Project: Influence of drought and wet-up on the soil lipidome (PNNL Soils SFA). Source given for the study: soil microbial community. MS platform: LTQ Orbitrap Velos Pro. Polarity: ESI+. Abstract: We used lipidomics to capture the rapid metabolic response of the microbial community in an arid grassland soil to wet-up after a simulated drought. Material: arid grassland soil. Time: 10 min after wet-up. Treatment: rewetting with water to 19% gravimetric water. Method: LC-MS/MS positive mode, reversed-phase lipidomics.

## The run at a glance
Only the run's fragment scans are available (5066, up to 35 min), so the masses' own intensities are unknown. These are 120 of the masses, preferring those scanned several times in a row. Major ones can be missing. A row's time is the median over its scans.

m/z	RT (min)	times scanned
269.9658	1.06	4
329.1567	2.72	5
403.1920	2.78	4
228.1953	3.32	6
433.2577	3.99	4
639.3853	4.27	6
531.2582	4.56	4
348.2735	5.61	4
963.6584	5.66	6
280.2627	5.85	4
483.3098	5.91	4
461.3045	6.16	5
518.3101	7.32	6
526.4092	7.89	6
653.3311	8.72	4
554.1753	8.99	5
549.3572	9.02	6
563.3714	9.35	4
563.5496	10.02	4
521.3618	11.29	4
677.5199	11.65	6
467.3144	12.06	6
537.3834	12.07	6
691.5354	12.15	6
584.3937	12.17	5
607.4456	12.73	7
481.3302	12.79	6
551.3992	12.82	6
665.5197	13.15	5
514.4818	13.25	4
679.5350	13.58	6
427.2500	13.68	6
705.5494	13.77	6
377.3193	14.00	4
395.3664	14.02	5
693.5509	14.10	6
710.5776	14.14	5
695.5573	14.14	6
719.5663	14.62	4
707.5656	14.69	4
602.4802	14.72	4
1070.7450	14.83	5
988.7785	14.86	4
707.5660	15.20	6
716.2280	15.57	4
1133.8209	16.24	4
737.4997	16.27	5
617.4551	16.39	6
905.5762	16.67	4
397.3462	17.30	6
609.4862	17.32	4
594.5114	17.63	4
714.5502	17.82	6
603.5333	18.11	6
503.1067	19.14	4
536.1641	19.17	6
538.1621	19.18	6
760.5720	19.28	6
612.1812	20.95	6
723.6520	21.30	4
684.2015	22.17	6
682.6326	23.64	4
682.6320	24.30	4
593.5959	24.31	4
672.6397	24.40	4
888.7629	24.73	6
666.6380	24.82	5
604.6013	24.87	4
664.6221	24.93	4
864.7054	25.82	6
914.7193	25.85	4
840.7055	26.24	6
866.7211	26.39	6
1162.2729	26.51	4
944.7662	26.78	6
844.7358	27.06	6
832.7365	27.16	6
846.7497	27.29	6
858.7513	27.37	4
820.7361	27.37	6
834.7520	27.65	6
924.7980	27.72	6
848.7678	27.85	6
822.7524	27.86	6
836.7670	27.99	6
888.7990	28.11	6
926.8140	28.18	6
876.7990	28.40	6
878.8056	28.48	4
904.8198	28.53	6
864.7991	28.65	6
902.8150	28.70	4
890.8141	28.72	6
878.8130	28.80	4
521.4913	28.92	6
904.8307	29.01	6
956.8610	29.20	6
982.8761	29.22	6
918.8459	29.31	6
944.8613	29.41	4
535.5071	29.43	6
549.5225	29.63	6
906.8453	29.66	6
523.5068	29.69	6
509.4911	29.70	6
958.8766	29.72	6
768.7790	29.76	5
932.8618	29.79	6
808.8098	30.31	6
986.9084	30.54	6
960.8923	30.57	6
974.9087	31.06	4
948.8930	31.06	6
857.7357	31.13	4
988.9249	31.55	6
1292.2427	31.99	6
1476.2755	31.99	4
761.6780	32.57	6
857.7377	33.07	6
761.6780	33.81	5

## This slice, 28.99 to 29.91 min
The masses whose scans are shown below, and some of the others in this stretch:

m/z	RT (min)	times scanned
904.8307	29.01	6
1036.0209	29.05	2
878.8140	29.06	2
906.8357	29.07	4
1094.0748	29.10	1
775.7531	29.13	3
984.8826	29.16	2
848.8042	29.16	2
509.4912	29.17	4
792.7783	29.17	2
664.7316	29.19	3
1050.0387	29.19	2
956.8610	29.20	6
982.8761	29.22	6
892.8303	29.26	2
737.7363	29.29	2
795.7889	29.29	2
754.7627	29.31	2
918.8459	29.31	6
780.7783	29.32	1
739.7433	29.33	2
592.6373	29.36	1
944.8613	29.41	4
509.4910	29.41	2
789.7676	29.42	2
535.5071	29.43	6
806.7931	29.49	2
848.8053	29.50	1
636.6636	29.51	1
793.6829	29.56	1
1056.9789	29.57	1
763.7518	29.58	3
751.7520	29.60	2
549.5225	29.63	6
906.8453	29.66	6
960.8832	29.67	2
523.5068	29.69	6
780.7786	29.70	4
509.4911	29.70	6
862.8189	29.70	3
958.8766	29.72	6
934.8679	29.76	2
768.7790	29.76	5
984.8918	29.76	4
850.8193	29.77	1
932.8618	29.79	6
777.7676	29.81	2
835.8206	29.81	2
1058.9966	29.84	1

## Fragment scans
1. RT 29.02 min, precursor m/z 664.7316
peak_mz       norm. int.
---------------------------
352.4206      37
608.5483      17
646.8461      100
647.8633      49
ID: Reads as inorganic or metal-containing ion. This scan alone may not settle the call. (p = 0.78)

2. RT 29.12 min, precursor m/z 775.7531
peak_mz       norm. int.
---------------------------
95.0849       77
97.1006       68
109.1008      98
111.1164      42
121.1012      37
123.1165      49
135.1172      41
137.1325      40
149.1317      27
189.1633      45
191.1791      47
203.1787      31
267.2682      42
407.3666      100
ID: Small ions: 149.1317 C11H17+, 137.1325 C10H17+, 135.1172 C10H15+, 123.1165 C9H15+, 121.1012 C9H13+, 111.1164 C8H15+, 109.1008 C8H13+, 97.1006 C7H13+, 95.0849 C7H11+.

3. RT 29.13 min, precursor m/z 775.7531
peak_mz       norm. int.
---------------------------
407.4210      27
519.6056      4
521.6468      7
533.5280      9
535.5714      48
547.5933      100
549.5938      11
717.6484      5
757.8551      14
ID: Best ion formula, uncertain: C51H99O4+. This ion alone may not settle the call. Some main peaks are unassigned, so the spectrum may be mixed.

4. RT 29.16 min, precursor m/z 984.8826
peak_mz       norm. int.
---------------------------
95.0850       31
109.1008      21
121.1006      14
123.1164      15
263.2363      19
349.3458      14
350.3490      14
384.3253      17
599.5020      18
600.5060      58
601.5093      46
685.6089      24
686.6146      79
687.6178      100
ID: Best ion formula, uncertain: C63H116NO6+. The selected precursor is its M+2 isotope peak.

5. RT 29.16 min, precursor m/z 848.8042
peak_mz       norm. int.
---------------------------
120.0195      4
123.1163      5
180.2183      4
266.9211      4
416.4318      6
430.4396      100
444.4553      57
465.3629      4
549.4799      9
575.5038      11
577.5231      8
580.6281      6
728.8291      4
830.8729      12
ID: Best ion formula, uncertain: C54H106NO5+. (p = 0.77).
Peak formulas, by exact mass:
  444.4553 C31H58N+
  430.4396 C30H56N+
  123.1163 C9H15+

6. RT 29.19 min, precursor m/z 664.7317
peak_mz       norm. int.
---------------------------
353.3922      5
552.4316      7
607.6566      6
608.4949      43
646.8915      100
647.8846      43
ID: Reads as inorganic or metal-containing ion. (p = 0.80)

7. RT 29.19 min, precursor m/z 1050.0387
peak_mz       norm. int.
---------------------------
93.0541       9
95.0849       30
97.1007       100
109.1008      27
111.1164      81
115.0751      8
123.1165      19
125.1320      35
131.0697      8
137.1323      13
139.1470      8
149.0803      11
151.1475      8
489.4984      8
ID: Small ions: 151.1475 C11H19+, 137.1323 C10H17+, 125.1320 C9H17+, 123.1165 C9H15+, 115.0751 C6H11O2+, 111.1164 C8H15+, 109.1008 C8H13+, 97.1007 C7H13+, 95.0849 C7H11+, 93.0541 C3H9O3+.

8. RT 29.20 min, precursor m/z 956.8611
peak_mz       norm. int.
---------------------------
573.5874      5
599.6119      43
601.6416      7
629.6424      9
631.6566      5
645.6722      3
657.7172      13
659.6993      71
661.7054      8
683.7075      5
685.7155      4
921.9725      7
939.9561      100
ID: Best ion formula, uncertain: C61H114NO6+.

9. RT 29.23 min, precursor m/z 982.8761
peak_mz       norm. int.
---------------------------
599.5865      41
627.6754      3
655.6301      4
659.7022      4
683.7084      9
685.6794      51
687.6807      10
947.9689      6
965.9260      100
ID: Composition C63H116NO6+; not identified further. This scan alone may not settle the call.

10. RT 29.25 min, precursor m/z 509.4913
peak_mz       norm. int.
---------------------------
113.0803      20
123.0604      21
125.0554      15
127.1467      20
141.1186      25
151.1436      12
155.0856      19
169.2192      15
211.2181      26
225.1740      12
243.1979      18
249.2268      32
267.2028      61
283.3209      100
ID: Best ion formula, uncertain: C33H65O3+. This scan alone may not settle the call. Some main peaks are unassigned, so the spectrum may be mixed.

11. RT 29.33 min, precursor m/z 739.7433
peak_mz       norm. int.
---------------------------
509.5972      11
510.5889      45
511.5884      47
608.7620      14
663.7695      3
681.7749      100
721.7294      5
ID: Best ion formula, uncertain: C48H97O4+. The selected precursor is its M+2 isotope peak.

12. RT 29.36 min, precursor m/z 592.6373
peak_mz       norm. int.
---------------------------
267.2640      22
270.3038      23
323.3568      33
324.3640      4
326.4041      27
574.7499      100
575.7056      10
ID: Best ion formula, uncertain: C40H82NO+. This scan alone may not settle the call.

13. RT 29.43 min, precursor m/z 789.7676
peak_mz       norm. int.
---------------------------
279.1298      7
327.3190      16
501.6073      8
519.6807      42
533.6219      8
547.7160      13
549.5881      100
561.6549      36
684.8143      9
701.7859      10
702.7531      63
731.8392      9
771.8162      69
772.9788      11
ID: Best ion formula, uncertain: C52H101O4+. This ion alone may not settle the call.

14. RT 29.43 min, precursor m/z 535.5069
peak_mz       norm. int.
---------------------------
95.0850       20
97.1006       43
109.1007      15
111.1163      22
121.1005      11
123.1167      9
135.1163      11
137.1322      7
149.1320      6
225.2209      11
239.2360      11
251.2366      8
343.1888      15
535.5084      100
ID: Tentative formulas, best first: C35H67O3+, score 0.76. If C35H67O3+: assigned ions: 251.2366 C17H31O+, 239.2360 C16H31O+, 225.2209 C15H29O+, 149.1320 C11H17+, 137.1322 C10H17+, 135.1163 C10H15+, 123.1167 C9H15+, 121.1005 C9H13+, 111.1163 C8H15+, 109.1007 C8H13+, 97.1006 C7H13+, 95.0850 C7H11+.

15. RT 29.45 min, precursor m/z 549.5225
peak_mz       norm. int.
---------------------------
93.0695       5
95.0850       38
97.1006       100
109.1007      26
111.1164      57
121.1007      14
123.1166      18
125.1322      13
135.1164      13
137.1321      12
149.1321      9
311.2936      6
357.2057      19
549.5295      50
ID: Best ion formula, uncertain: C36H69O3+. (p = 0.54).
Peak formulas, by exact mass:
  311.2936 C20H39O2+
  149.1321 C11H17+
  137.1321 C10H17+
  135.1164 C10H15+
  125.1322 C9H17+
  123.1166 C9H15+
  121.1007 C9H13+
  111.1164 C8H15+
  109.1007 C8H13+
  97.1006 C7H13+
  95.0850 C7H11+
  93.0695 C7H9+

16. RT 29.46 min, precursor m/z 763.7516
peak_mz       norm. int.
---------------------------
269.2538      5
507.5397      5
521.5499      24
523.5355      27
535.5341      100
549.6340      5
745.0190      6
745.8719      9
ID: Best ion formula, uncertain: C50H99O4+. This scan alone may not settle the call.

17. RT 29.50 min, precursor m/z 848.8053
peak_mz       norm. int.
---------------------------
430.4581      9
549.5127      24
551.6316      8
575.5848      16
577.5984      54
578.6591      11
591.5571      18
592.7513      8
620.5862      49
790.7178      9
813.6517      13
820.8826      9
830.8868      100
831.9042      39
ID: Best ion formula, uncertain: C54H106NO5+. This scan alone may not settle the call.

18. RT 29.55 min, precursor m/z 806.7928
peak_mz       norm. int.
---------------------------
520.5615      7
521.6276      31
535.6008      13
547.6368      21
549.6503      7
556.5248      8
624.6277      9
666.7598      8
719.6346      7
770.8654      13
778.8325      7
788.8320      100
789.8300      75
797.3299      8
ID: Best ion formula, uncertain: C52H104NO4+. This scan alone may not settle the call.

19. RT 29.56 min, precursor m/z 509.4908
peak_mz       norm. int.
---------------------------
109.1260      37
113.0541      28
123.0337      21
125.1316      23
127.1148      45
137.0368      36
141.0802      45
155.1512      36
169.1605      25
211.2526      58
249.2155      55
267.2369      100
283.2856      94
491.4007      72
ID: Best ion formula, uncertain: C33H65O3+. This scan alone may not settle the call. Some main peaks are unassigned, so the spectrum may be mixed.

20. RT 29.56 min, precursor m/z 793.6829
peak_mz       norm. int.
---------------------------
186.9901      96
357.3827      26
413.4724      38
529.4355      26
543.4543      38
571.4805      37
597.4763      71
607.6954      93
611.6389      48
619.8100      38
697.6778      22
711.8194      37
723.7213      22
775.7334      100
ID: Composition C56H89O2+; not identified further. This scan alone may not settle the call. Some main peaks are unassigned, so the spectrum may be mixed.

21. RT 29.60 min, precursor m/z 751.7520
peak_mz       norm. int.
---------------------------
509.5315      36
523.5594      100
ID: Best ion formula, uncertain: C49H99O4+. This scan alone may not settle the call. Some main peaks are unassigned, so the spectrum may be mixed.

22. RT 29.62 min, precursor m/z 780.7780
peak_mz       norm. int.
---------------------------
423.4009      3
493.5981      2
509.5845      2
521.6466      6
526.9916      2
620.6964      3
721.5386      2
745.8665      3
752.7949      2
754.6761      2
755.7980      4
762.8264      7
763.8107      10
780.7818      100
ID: Best ion formula, uncertain: C50H102NO4+. This scan alone may not settle the call.

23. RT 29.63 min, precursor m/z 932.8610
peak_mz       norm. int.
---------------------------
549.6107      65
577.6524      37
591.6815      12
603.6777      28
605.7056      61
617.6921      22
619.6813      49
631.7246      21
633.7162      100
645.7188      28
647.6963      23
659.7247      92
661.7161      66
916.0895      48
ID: Best ion formula, uncertain: C59H114NO6+.

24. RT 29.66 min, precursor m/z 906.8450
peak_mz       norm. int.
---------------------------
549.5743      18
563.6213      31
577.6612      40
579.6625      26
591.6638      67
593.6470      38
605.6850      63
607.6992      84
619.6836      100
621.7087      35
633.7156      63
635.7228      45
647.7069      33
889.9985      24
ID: Best ion formula, uncertain: C57H112NO6+.

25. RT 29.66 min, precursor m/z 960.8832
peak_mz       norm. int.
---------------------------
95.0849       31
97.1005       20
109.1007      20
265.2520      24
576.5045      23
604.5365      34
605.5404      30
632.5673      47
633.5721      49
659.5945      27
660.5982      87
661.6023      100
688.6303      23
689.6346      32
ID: Best ion formula, uncertain: C61H116NO6+. The selected precursor is its M+2 isotope peak.

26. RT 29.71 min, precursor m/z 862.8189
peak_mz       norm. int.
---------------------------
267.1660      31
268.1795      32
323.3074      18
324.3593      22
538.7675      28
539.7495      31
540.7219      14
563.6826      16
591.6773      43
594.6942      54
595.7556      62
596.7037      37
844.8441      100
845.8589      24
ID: Best ion formula, uncertain: C55H108NO5+. This scan alone may not settle the call.

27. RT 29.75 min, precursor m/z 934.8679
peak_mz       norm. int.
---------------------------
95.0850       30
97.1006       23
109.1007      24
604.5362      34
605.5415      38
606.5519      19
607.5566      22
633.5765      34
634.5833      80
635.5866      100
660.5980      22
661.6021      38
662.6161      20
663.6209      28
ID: Best ion formula, uncertain: C59H114NO6+. The selected precursor is its M+2 isotope peak.

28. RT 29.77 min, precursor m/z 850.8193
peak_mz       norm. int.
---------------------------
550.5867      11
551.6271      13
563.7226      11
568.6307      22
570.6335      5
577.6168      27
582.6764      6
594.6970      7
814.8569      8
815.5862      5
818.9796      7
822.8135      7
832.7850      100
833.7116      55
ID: Best ion formula, uncertain: C54H108NO5+. (p = 0.61)

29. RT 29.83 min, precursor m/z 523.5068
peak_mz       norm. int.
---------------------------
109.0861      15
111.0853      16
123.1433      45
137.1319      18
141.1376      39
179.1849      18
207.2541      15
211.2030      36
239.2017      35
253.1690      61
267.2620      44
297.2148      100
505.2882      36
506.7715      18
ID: Best ion formula, uncertain: C34H67O3+. This scan alone may not settle the call. Some main peaks are unassigned, so the spectrum may be mixed.

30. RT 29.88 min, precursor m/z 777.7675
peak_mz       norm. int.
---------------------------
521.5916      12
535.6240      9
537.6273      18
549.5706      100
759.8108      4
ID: Best ion formula, uncertain: C51H101O4+. This scan alone may not settle the call. Some main peaks are unassigned, so the spectrum may be mixed.

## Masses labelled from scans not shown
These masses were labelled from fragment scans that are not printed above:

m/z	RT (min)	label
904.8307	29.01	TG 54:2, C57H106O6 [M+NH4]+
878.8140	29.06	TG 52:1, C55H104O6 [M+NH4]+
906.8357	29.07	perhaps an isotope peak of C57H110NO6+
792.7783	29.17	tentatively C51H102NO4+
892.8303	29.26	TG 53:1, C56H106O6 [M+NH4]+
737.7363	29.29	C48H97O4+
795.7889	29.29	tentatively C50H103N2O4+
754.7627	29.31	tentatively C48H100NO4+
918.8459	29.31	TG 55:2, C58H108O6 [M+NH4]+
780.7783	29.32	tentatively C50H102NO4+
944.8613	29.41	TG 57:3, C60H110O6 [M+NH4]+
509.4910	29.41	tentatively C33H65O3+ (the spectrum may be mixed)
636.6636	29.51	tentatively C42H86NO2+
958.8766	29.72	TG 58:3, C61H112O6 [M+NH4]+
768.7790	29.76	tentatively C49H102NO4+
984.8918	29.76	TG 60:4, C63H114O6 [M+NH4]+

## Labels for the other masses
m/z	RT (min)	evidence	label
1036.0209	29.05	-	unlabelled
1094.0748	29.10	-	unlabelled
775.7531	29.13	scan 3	tentatively C51H99O4+ (the spectrum may be mixed)
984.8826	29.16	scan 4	perhaps an isotope peak of C63H116NO6+
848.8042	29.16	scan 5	tentatively C54H106NO5+
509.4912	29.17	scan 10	tentatively C33H65O3+ (the spectrum may be mixed)
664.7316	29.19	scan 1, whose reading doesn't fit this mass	unlabelled
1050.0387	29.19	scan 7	unlabelled
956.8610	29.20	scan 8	tentatively C61H114NO6+
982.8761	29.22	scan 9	probably C63H116NO6+
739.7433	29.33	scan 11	perhaps an isotope peak of C48H97O4+
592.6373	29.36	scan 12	tentatively C40H82NO+
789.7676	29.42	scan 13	tentatively C52H101O4+
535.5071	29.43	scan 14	unlabelled
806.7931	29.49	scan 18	tentatively C52H104NO4+
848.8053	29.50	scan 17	tentatively C54H106NO5+
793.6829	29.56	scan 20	probably C56H89O2+ (the spectrum may be mixed)
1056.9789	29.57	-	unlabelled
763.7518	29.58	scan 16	tentatively C50H99O4+
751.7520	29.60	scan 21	tentatively C49H99O4+ (the spectrum may be mixed)
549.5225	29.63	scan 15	tentatively C36H69O3+
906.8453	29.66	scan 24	tentatively C57H112NO6+
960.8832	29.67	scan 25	perhaps an isotope peak of C61H116NO6+
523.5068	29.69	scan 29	tentatively C34H67O3+ (the spectrum may be mixed)
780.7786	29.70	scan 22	tentatively C50H102NO4+
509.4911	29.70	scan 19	tentatively C33H65O3+ (the spectrum may be mixed)
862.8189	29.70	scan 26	tentatively C55H108NO5+
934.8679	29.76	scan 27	perhaps an isotope peak of C59H114NO6+
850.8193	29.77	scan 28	tentatively C54H108NO5+
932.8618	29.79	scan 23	tentatively C59H114NO6+
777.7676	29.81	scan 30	tentatively C51H101O4+ (the spectrum may be mixed)
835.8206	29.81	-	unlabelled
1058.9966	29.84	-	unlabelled